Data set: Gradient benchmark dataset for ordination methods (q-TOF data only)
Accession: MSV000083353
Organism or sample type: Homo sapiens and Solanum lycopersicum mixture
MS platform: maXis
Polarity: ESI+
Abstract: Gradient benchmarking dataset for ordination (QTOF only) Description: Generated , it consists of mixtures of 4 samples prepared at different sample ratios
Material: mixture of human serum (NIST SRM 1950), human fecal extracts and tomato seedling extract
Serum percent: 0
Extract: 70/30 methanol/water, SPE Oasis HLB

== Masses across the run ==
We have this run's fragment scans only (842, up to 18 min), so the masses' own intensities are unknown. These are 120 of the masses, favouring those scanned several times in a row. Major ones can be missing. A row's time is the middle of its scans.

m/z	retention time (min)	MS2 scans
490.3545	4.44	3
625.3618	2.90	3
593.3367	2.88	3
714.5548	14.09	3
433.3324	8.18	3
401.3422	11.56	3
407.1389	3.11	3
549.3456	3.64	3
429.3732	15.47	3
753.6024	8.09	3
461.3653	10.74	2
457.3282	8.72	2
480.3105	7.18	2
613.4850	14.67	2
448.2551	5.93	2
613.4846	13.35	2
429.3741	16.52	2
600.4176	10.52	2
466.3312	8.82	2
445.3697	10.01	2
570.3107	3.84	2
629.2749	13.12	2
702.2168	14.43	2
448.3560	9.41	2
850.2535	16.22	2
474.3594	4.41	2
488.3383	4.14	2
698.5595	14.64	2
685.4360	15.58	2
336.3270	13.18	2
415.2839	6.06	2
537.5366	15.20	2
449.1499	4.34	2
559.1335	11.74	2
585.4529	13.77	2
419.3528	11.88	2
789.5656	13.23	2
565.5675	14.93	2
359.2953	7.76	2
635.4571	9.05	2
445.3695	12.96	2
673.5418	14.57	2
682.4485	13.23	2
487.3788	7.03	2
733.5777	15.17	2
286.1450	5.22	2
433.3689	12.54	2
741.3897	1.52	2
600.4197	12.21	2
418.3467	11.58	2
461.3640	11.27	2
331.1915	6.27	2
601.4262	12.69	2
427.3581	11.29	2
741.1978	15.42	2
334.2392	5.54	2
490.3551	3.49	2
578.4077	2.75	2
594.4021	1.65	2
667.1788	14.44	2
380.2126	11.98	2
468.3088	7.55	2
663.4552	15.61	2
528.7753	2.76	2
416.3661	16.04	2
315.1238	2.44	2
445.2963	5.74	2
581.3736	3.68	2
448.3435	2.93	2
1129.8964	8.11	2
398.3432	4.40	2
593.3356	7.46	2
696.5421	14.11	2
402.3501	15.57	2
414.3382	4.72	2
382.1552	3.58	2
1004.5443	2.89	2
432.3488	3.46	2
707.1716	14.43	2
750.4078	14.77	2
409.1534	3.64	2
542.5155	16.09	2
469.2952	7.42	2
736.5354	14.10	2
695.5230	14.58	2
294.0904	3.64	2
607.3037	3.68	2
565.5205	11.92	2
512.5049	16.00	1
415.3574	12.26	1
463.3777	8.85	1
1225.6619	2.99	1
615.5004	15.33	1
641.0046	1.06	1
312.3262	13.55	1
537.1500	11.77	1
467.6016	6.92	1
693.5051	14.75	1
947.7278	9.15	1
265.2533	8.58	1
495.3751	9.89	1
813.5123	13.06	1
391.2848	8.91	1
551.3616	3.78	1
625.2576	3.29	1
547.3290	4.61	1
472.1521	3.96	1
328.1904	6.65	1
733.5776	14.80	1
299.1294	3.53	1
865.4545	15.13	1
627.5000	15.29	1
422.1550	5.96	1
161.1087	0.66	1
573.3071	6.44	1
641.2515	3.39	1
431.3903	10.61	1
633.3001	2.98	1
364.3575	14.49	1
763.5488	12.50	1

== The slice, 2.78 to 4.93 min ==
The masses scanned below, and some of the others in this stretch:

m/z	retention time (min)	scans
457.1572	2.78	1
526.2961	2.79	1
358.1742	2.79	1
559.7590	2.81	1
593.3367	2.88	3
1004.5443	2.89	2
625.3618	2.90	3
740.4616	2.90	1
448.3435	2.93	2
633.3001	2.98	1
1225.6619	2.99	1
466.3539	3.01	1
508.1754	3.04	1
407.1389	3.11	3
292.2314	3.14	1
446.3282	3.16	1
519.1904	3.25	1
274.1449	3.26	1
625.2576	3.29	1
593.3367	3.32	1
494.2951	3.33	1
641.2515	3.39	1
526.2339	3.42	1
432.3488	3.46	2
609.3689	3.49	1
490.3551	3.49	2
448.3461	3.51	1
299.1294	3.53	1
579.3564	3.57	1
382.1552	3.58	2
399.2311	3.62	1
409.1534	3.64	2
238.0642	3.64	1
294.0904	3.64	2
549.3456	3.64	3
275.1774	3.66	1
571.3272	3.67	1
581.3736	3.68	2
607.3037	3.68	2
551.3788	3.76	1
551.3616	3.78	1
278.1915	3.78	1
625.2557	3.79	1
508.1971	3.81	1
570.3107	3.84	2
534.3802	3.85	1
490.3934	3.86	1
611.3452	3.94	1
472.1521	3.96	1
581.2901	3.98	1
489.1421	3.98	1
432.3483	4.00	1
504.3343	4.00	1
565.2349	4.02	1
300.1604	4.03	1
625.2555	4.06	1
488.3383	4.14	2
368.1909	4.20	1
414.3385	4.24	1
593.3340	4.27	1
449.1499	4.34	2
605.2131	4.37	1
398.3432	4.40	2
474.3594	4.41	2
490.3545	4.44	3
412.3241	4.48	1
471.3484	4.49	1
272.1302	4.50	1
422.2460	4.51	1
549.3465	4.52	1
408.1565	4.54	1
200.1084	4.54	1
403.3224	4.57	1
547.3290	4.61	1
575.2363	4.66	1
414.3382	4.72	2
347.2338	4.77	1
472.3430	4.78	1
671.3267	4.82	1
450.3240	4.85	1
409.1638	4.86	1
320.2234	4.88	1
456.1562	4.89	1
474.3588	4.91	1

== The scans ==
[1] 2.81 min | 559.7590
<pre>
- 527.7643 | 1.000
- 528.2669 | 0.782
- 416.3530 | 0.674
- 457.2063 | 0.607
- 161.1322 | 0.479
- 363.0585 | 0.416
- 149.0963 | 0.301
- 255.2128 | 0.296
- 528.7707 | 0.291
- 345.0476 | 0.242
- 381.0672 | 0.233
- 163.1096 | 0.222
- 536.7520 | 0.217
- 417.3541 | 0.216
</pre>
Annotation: By mass alone: 161.1322 C12H17+, 149.0963 C10H13O+.

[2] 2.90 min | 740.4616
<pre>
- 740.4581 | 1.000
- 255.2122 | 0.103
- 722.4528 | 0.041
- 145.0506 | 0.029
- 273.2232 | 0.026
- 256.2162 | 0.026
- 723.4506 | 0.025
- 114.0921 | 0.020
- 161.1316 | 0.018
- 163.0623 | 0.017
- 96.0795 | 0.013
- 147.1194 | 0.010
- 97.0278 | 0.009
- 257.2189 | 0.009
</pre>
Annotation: By mass alone: 161.1316 C12H17+, 114.0921 C6H12NO+.

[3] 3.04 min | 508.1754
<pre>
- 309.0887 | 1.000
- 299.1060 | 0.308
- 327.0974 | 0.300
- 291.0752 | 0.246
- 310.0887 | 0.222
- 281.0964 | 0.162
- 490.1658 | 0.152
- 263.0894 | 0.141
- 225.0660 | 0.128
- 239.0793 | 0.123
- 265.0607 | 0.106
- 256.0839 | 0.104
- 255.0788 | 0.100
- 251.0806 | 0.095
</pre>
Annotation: C26H26N3O8+; most likely C26H25N3O8 as [M+H]+. No structure assigned. This scan alone may not settle the call.
Peaks: 225.0660 C13H9N2O2+; 239.0793 C11H13NO5+•; 251.0806 C15H11N2O2+; 256.0839 C14H12N2O3+•; 263.0894 C12H13N3O4+•; 265.0607 C15H9N2O3+; 291.0752 C17H11N2O3+; 299.1060 C21H15O2+; 309.0887 C17H13N2O4+ loss of C9H13NO4; 327.0974 C17H15N2O5+ loss of C9H11NO3

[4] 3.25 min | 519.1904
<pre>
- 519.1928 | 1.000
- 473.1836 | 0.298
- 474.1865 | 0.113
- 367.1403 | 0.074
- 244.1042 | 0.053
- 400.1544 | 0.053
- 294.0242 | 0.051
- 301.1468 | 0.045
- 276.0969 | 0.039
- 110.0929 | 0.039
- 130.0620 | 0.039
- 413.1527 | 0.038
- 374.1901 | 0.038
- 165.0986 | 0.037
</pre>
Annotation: Precursor loses CH2O2 to 473.1836.

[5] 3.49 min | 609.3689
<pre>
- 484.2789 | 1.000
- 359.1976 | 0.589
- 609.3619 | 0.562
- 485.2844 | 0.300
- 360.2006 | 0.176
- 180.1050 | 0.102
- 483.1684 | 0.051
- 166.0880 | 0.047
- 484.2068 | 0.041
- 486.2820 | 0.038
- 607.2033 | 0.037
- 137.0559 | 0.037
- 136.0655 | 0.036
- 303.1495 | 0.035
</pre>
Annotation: Best ion formula, uncertain: C34H49N4O6+.
Peaks: 359.1976 C20H27N2O4+; 484.2789 C27H38N3O5+ loss of C7H11NO; 609.3619 precursor

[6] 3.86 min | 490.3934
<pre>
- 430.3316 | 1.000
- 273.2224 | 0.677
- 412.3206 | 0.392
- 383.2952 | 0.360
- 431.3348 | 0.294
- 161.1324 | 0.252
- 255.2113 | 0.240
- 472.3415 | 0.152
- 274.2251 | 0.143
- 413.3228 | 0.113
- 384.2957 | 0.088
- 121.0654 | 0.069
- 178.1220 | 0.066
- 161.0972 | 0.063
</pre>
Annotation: By mass alone: 161.1324 C12H17+, 121.0654 C8H9O+. Tentative formulas, best first: C30H52NO4+ 0.13.

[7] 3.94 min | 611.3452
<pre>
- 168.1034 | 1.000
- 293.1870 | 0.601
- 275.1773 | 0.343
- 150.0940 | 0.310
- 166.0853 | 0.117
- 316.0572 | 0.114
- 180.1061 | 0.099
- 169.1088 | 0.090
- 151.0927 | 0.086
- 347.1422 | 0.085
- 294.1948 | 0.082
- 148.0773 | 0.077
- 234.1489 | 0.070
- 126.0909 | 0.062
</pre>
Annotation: C33H47N4O7+; most likely C33H46N4O7 as [M+H]+. No structure assigned.

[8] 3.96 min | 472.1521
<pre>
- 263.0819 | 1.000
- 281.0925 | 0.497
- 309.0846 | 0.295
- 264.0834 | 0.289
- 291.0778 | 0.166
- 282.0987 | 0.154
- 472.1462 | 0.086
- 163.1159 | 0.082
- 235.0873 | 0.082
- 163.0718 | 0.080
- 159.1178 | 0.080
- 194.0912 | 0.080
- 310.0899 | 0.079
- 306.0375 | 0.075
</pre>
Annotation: C26H22N3O6+; most likely C26H21N3O6 as [M+H]+. No structure assigned.
Peaks: 159.1178 C12H15+; 163.0718 C5H11N2O4+; 235.0873 C15H11N2O+; 263.0819 C16H11N2O2+; 281.0925 C16H13N2O3+ loss of C10H9NO3; 291.0778 C17H11N2O3+ loss of C9H11NO3; 472.1462 precursor
Structure candidates for C26H21N3O6 [M+H]+, most likely first: 21% O=C(NC(Cc1ccc(O)cc1)C(=O)O)c1cc2c([nH]c3ccccc32)c(-c2ccc(CO)o2)n1 (in silico); 79% other

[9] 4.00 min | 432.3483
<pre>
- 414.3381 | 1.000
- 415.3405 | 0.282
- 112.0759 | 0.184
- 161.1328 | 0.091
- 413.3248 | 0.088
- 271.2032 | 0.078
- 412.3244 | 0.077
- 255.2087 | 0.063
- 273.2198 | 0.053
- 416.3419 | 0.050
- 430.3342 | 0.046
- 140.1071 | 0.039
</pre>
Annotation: The ion is C27H46NO3+. This scan alone may not settle the call.
Peaks: 112.0759 C6H10NO+; 161.1328 C12H17+; 273.2198 C19H29O+ loss of C8H17NO2; 414.3381 C27H44NO2+ loss of H2O

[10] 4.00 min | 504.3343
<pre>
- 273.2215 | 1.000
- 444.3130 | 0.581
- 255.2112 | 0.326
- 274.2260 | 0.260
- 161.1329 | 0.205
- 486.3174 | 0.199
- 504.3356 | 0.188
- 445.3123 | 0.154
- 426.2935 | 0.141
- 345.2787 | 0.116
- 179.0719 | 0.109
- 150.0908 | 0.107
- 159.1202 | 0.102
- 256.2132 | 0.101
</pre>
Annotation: Best ion formula, uncertain: C29H46NO6+. This scan alone may not settle the call.
Peaks: 150.0908 C9H12NO+; 161.1329 C12H17+; 255.2112 C19H27+; 273.2215 C19H29O+; 345.2787 C23H37O2+ loss of C6H9NO4; 444.3130 C27H42NO4+ loss of C2H4O2; 504.3356 precursor

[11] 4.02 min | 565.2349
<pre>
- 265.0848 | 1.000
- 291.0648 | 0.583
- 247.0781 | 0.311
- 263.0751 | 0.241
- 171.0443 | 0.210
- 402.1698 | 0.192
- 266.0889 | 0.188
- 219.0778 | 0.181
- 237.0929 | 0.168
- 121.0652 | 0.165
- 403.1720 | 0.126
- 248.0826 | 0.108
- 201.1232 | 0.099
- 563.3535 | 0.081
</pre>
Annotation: [M+H]+ of C34H32N2O6; a weak lead is O=C(C=Cc1ccc2c(c1)C(C(=O)NCCc1ccc(O)cc1)C(c1ccc(O)cc1)O2)NCCc1ccc(O)cc1 or something close to it.
Peaks: 121.0652 C8H9O+; 171.0443 C11H7O2+; 201.1232 C9H17N2O3+; 265.0848 C17H13O3+; 291.0648 C18H11O4+; 402.1698 C25H24NO4+ loss of C9H9NO2
Structure candidates for C34H32N2O6 [M+H]+, most likely first: 43% O=C(C=Cc1ccc2c(c1)C(C(=O)NCCc1ccc(O)cc1)C(c1ccc(O)cc1)O2)NCCc1ccc(O)cc1; 57% other

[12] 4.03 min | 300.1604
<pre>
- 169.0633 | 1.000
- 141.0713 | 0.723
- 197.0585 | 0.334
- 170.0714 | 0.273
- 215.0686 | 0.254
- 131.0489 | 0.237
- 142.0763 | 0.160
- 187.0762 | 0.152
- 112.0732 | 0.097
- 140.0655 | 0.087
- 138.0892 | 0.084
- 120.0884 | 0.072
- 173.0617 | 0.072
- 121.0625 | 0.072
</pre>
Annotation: Best ion formula, uncertain: C18H22NO3+. This spectrum alone may not be enough to confirm it.

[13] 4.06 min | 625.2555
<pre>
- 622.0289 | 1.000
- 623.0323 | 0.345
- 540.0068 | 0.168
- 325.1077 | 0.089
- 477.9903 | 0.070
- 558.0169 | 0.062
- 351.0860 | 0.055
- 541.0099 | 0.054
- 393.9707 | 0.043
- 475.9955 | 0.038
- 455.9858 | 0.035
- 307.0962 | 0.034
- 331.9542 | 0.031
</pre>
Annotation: Best ion formula, uncertain: C36H37N2O8+. Much of the strong signal is not assigned to this ion.

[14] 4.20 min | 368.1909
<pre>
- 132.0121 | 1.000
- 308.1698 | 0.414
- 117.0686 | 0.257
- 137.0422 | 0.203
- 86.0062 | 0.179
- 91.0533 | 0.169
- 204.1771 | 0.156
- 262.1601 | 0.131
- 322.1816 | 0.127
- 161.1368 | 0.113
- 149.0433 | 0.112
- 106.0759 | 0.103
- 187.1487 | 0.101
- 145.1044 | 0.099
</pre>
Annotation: C19H30NO4S+; most likely C19H29NO4S as [M+H]+. No structure assigned.
Peaks: 86.0062 C3H4NS+; 91.0533 C7H7+; 132.0121 C4H6NO2S+; 137.0422 C8H9S+; 145.1044 C8H17S+; 161.1368 C9H21S+; 187.1487 C14H19+ loss of C5H11NO4S; 204.1771 C11H26NS+ loss of C8H4O4; 262.1601 C19H20N+

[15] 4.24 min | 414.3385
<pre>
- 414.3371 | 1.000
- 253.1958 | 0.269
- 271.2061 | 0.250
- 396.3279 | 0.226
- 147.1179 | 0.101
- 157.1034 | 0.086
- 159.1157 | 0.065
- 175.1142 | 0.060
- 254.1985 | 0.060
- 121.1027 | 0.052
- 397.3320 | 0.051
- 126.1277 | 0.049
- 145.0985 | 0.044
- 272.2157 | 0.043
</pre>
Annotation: Tentatively Solasodine, CC1CCC2(NC1)OC1CC3C4CC=C5CC(O)CCC5(C)C4CCC3(C)C1C2C (C27H43NO2, [M+H]+). Likely class: Steroids and steroid derivatives. This scan alone may not settle the call.
Peaks: 126.1277 C8H16N+; 253.1958 C19H25+ loss of C8H19NO2; 271.2061 C19H27O+ loss of C8H17NO; 396.3279 C27H42NO+ loss of H2O; 414.3371 precursor
Structure candidates for C27H43NO2 [M+H]+, most likely first: 56% Solasodine, CC1CCC2(NC1)OC1CC3C4CC=C5CC(O)CCC5(C)C4CCC3(C)C1C2C; 4% CC1=C(CCC(C)CN)OC2CC3C4CC=C5CC(O)CCC5(C)C4CCC3(C)C12; 4% CC1CCC2(NC1)OC1CC3C4CCC5CCC=C(O)C5(C)C4CCC3(C)C1C2C; 36% other

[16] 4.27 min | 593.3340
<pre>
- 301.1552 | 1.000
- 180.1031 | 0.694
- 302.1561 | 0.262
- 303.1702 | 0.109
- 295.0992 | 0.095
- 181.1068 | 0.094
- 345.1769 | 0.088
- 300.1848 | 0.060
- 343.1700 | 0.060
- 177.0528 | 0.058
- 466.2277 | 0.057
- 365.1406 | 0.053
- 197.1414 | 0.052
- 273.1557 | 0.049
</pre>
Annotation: C33H45N4O6+; most likely C33H44N4O6 as [M+H]+. No structure assigned. Likely class: Tetrapyrroles and derivatives.
Peaks: 273.1557 C11H21N4O4+; 301.1552 C17H21N2O3+; 303.1702 C17H23N2O3+; 343.1700 C24H23O2+; 345.1769 C14H25N4O6+
Structure candidates for C33H44N4O6 [M+H]+, most likely first: 46% Urobilinogen, CCC1=C(C)C(Cc2[nH]c(Cc3[nH]c(CC4NC(=O)C(C)=C4CC)c(C)c3CCC(=O)O)c(CCC(=O)O)c2C)NC1=O; 5% CCC1=C(C)C(Cc2[nH]c(Cc3[nH]c(C=C4NC(O)C(C)C4CC)c(C)c3CCC(=O)O)c(CCC(=O)O)c2C)=NC1=O; 5% CCC1=C(C)C(Cc2[nH]c(Cc3[nH]c(C=C4NC(=O)C(C)C4CC)c(C)c3CCC(O)O)c(CCC(=O)O)c2C)=NC1=O; 3% C=CC1=C(C)C(Cc2[nH]c(Cc3[nH]c(C=C4NC(=O)C(C)C4CC)c(C)c3CCC(O)O)c(CCC(=O)O)c2C)NC1=O; 41% other

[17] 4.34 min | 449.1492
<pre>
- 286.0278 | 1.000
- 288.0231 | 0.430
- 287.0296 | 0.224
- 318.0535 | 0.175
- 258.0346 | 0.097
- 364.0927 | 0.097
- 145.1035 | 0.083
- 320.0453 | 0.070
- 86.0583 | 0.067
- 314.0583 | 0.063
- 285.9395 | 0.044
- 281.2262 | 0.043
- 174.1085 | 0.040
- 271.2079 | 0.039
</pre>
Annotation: C22H26ClN2O6+; most likely C22H25ClN2O6 as [M+H]+. No structure assigned.
Peaks: 286.0278 C15H9ClNO3+ loss of C7H17NO3; 314.0583 C17H13ClNO3+ loss of C5H13NO3; 318.0535 C16H13ClNO4+ loss of C6H13NO2; 364.0927 C18H19ClNO5+ loss of C4H7NO
Structure candidates for C22H25ClN2O6 [M+H]+, most likely first: 22% CCOC(=O)c1c(COCCNC(C)=O)nc(C)c(C(=O)OC)c1-c1ccccc1Cl (in silico); 78% other

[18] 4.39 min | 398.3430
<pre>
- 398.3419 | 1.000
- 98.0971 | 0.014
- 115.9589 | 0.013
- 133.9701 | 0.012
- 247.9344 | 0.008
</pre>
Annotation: Best ion formula, uncertain: C27H44NO+.

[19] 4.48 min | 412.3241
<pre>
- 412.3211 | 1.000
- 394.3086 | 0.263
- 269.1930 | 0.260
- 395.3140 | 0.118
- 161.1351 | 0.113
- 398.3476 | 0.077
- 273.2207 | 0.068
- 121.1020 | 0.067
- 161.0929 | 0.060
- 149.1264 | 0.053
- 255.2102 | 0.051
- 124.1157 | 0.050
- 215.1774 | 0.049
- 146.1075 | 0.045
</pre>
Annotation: The ion is C27H42NO2+. This scan alone may not settle the call.

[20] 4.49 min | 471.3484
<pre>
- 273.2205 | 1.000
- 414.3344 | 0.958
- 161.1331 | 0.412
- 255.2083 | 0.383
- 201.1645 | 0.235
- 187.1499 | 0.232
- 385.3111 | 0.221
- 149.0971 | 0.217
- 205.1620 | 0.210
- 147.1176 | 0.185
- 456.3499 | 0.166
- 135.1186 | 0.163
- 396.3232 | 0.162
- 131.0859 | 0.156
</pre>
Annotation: Best ion formula, uncertain: C30H47O4+. This ion alone may not settle the call.

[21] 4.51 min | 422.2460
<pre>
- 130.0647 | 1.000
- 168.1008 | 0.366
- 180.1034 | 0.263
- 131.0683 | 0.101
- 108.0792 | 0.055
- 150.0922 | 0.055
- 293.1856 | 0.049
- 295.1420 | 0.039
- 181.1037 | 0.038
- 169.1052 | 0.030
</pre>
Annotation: Best ion formula, uncertain: C25H32N3O3+. This ion alone may not settle the call.
Peaks: 130.0647 C9H8N+; 150.0922 C9H12NO+; 293.1856 C16H25N2O3+ loss of C9H7N

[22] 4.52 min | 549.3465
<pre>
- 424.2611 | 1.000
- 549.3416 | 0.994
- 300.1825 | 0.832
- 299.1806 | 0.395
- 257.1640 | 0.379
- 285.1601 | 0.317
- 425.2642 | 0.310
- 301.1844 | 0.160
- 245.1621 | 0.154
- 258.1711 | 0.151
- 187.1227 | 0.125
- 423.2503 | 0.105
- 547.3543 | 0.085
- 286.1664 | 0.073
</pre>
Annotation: Best ion formula, uncertain: C32H45N4O4+.
Peaks: 187.1227 C12H15N2+; 257.1640 C16H21N2O+; 258.1711 C13H24NO4+; 285.1601 C17H21N2O2+; 299.1806 C23H23+; 300.1825 C18H24N2O2+•; 423.2503 C25H33N3O3+•; 549.3416 precursor

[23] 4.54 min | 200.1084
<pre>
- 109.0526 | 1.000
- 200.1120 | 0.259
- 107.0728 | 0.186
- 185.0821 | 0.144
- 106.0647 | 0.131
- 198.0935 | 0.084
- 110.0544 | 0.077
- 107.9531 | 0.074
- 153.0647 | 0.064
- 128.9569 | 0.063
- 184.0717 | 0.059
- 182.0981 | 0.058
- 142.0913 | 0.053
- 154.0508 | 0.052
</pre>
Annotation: C13H14NO+; most likely C13H13NO as [M+H]+. No structure assigned. Likely class: Benzene and substituted derivatives. This scan alone may not settle the call.
Peaks: 106.0647 C7H8N+ loss of C6H6O; 107.0728 C7H9N+•; 109.0526 C6H7NO+•

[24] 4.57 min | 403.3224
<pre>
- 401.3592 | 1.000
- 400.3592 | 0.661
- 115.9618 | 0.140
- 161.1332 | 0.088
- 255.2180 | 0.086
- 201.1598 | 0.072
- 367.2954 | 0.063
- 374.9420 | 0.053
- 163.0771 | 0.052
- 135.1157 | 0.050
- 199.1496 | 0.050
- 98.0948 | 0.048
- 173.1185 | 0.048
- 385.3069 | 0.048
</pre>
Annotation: The ion is C26H43O3+. This scan alone may not settle the call. Much of the strong signal is not assigned to this ion.

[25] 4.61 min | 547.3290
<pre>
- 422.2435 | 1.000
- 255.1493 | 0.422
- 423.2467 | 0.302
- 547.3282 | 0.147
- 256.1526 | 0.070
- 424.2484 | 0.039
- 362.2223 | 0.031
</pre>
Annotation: C32H43N4O4+; most likely C32H42N4O4 as [M+H]+. No structure assigned. Likely class: Tetrapyrroles and derivatives.
Peaks: 255.1493 C16H19N2O+; 422.2435 C25H32N3O3+ loss of C7H11NO; 547.3282 precursor

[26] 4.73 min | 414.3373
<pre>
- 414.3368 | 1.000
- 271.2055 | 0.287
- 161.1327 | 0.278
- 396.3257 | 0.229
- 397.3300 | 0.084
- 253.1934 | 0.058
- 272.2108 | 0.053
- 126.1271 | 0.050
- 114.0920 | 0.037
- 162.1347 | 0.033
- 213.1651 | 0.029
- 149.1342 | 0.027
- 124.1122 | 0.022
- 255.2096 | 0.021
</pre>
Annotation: Tentatively Solasodine, CC1CCC2(NC1)OC1CC3C4CC=C5CC(O)CCC5(C)C4CCC3(C)C1C2C (C27H43NO2, [M+H]+). Likely class: Steroids and steroid derivatives.
Peaks: 114.0920 C6H12NO+; 124.1122 C8H14N+; 126.1271 C8H16N+; 161.1327 C12H17+; 255.2096 C19H27+ loss of C8H17NO2; 271.2055 C19H27O+ loss of C8H17NO; 396.3257 C27H42NO+ loss of H2O; 414.3368 precursor
Structure candidates for C27H43NO2 [M+H]+, most likely first: 60% Solasodine, CC1CCC2(NC1)OC1CC3C4CC=C5CC(O)CCC5(C)C4CCC3(C)C1C2C; 6% CC1CCC2(NC1)OC1CC3C4CCC5CCC=C(O)C5(C)C4CCC3(C)C1C2C; 34% other

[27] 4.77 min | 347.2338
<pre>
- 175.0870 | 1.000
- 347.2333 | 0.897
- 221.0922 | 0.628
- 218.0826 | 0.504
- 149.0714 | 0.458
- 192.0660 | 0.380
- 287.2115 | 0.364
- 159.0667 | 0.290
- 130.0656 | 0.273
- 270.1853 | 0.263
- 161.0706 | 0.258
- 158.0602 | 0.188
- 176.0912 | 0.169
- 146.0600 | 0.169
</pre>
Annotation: C20H31N2O3+; most likely C20H30N2O3 as [M+H]+. No structure assigned.
Peaks: 130.0656 C9H8N+; 146.0600 C9H8NO+; 149.0714 C8H9N2O+ loss of C12H22O2; 158.0602 C10H8NO+ loss of C10H23NO2; 161.0706 C9H9N2O+ loss of C11H22O2; 175.0870 C10H11N2O+ loss of C10H20O2; 192.0660 C10H10NO3+ loss of C10H21N; 221.0922 C11H13N2O3+ loss of C9H18; 270.1853 C18H24NO+ loss of C2H7NO2; 287.2115 C18H27N2O+ loss of C2H4O2; 347.2333 precursor

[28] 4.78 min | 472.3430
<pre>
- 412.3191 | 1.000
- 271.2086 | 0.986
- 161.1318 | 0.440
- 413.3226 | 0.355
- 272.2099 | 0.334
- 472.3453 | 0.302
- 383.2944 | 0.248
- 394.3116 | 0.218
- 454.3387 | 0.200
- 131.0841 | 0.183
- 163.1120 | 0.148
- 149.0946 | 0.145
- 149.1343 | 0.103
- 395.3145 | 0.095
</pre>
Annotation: Precursor loses C2H4O2 to 412.3191. By mass alone: 163.1120 C11H15O+, 161.1318 C12H17+.

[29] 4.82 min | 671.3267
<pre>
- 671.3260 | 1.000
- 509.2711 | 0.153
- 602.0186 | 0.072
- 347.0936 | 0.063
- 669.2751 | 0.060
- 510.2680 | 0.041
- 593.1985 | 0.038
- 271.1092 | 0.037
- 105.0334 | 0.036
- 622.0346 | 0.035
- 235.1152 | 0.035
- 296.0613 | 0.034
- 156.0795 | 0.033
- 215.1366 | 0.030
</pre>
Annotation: Best ion formula, uncertain: C31H52NaO14+.

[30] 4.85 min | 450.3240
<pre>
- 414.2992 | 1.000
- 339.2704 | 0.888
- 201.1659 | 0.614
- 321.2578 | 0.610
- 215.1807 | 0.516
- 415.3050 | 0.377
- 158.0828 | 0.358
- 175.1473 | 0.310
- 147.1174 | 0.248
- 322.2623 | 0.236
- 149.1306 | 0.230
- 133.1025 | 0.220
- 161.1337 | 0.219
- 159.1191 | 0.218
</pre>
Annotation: Best ion formula, uncertain: C26H44NO5+. This scan alone may not settle the call.

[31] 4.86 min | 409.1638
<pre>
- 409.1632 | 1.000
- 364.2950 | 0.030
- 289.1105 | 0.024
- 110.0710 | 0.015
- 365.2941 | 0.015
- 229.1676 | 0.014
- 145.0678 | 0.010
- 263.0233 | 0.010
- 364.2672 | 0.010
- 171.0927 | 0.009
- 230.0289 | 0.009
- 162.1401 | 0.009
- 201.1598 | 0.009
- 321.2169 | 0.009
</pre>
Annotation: Best ion formula, uncertain: C22H26NaO6+. This scan alone may not settle the call.

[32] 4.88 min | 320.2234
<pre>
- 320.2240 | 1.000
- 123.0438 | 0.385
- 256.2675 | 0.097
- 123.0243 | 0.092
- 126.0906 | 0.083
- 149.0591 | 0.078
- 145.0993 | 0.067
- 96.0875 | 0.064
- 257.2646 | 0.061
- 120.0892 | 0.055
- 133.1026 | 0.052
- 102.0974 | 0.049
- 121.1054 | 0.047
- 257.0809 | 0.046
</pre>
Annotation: C19H30NO3+; most likely C19H29NO3 as [M+H]+. No structure assigned.

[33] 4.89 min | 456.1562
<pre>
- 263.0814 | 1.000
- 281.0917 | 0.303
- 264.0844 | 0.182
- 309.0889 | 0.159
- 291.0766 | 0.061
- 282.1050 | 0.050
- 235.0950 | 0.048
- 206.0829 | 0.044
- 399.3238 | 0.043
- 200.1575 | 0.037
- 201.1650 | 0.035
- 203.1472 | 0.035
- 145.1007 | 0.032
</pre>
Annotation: C26H22N3O5+; most likely C26H21N3O5 as [M+H]+. No structure assigned.
Peaks: 263.0814 C16H11N2O2+ loss of C10H11NO3; 281.0917 C16H13N2O3+ loss of C10H9NO2; 291.0766 C17H11N2O3+ loss of C9H11NO2; 309.0889 C20H11N3O+•
Structure candidates for C26H21N3O5 [M+H]+, most likely first: 21% O=C(NC(Cc1ccccc1)C(=O)O)c1cc2c([nH]c3ccccc32)c(-c2ccc(CO)o2)n1 (in silico); 79% other

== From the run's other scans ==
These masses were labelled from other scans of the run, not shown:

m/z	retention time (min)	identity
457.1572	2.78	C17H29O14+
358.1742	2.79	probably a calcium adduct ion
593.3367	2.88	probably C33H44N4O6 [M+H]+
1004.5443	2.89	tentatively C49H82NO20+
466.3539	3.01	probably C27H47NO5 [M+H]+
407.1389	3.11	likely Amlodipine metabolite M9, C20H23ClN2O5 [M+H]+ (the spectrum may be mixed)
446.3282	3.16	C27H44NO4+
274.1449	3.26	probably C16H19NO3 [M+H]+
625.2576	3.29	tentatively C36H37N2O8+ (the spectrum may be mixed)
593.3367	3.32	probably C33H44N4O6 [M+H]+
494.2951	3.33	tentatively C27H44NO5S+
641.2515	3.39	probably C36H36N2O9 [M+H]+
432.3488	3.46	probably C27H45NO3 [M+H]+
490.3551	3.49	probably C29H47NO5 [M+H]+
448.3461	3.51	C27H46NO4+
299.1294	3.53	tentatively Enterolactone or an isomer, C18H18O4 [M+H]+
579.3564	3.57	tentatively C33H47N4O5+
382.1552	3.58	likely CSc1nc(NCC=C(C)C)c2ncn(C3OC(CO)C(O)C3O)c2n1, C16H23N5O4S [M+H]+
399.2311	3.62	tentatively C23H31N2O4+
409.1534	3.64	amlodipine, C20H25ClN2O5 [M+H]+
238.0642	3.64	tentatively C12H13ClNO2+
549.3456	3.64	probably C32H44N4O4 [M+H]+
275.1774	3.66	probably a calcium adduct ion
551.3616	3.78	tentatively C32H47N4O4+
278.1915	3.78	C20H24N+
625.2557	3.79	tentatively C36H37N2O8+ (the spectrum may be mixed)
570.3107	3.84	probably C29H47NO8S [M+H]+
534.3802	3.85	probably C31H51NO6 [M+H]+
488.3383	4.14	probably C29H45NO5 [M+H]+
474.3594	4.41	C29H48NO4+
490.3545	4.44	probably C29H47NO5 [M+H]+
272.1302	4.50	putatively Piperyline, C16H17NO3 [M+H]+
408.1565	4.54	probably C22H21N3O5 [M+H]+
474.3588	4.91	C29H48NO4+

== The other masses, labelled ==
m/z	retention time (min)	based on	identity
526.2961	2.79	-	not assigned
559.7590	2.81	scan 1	not assigned
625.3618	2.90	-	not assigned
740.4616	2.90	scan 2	not assigned
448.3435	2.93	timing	probably [M+H-H2O]+ of the molecule that gives 466.3539 (C27H47NO5)
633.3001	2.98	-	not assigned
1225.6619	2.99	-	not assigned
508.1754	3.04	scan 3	probably C26H25N3O8 [M+H]+
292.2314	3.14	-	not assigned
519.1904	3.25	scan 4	not assigned
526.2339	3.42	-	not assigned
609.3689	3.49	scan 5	tentatively C34H49N4O6+
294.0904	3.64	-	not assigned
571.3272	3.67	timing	probably [M+Na]+ of the molecule that gives 549.3456 (C32H44N4O4)
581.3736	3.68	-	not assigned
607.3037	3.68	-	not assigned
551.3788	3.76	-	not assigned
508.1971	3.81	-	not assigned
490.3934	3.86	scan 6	not assigned
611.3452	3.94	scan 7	probably C33H46N4O7 [M+H]+
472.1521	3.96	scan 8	probably C26H21N3O6 [M+H]+
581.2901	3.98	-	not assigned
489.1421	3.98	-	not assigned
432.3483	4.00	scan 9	probably C27H46NO3+
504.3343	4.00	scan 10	tentatively C29H46NO6+
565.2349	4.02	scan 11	tentatively O=C(C=Cc1ccc2c(c1)C(C(=O)NCCc1ccc(O)cc1)C(c1ccc(O)cc1)O2)NCCc1ccc(O)cc1 or an isomer, C34H32N2O6 [M+H]+
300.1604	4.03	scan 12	tentatively C18H22NO3+
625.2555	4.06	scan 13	tentatively C36H37N2O8+ (the spectrum may be mixed)
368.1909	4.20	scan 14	probably C19H29NO4S [M+H]+
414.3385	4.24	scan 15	tentatively Solasodine, C27H43NO2 [M+H]+
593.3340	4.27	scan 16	probably C33H44N4O6 [M+H]+
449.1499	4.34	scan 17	probably C22H25ClN2O6 [M+H]+
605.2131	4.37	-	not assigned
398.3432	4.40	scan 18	tentatively C27H44NO+
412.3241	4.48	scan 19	probably C27H42NO2+
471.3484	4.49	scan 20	tentatively C30H47O4+
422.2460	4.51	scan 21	tentatively C25H32N3O3+
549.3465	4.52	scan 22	tentatively C32H45N4O4+
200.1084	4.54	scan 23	probably C13H13NO [M+H]+
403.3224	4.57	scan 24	probably C26H43O3+ (the spectrum may be mixed)
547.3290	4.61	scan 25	probably C32H42N4O4 [M+H]+
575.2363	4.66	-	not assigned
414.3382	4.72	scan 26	tentatively Solasodine, C27H43NO2 [M+H]+
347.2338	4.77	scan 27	probably C20H30N2O3 [M+H]+
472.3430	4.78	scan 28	not assigned
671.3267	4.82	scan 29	tentatively C31H52NaO14+
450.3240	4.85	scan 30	tentatively C26H44NO5+
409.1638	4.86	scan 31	tentatively C22H26NaO6+
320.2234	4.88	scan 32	probably C19H29NO3 [M+H]+
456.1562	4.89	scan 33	probably C26H21N3O5 [M+H]+

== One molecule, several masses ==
- At 3.01 min, 2 masses probably come from one molecule, C27H47NO5: 466.3539 [M+H]+ and 448.3435 [M+H-H2O]+.
- At 3.64 min, 2 masses probably come from one molecule, C32H44N4O4: 549.3456 [M+H]+ and 571.3272 [M+Na]+.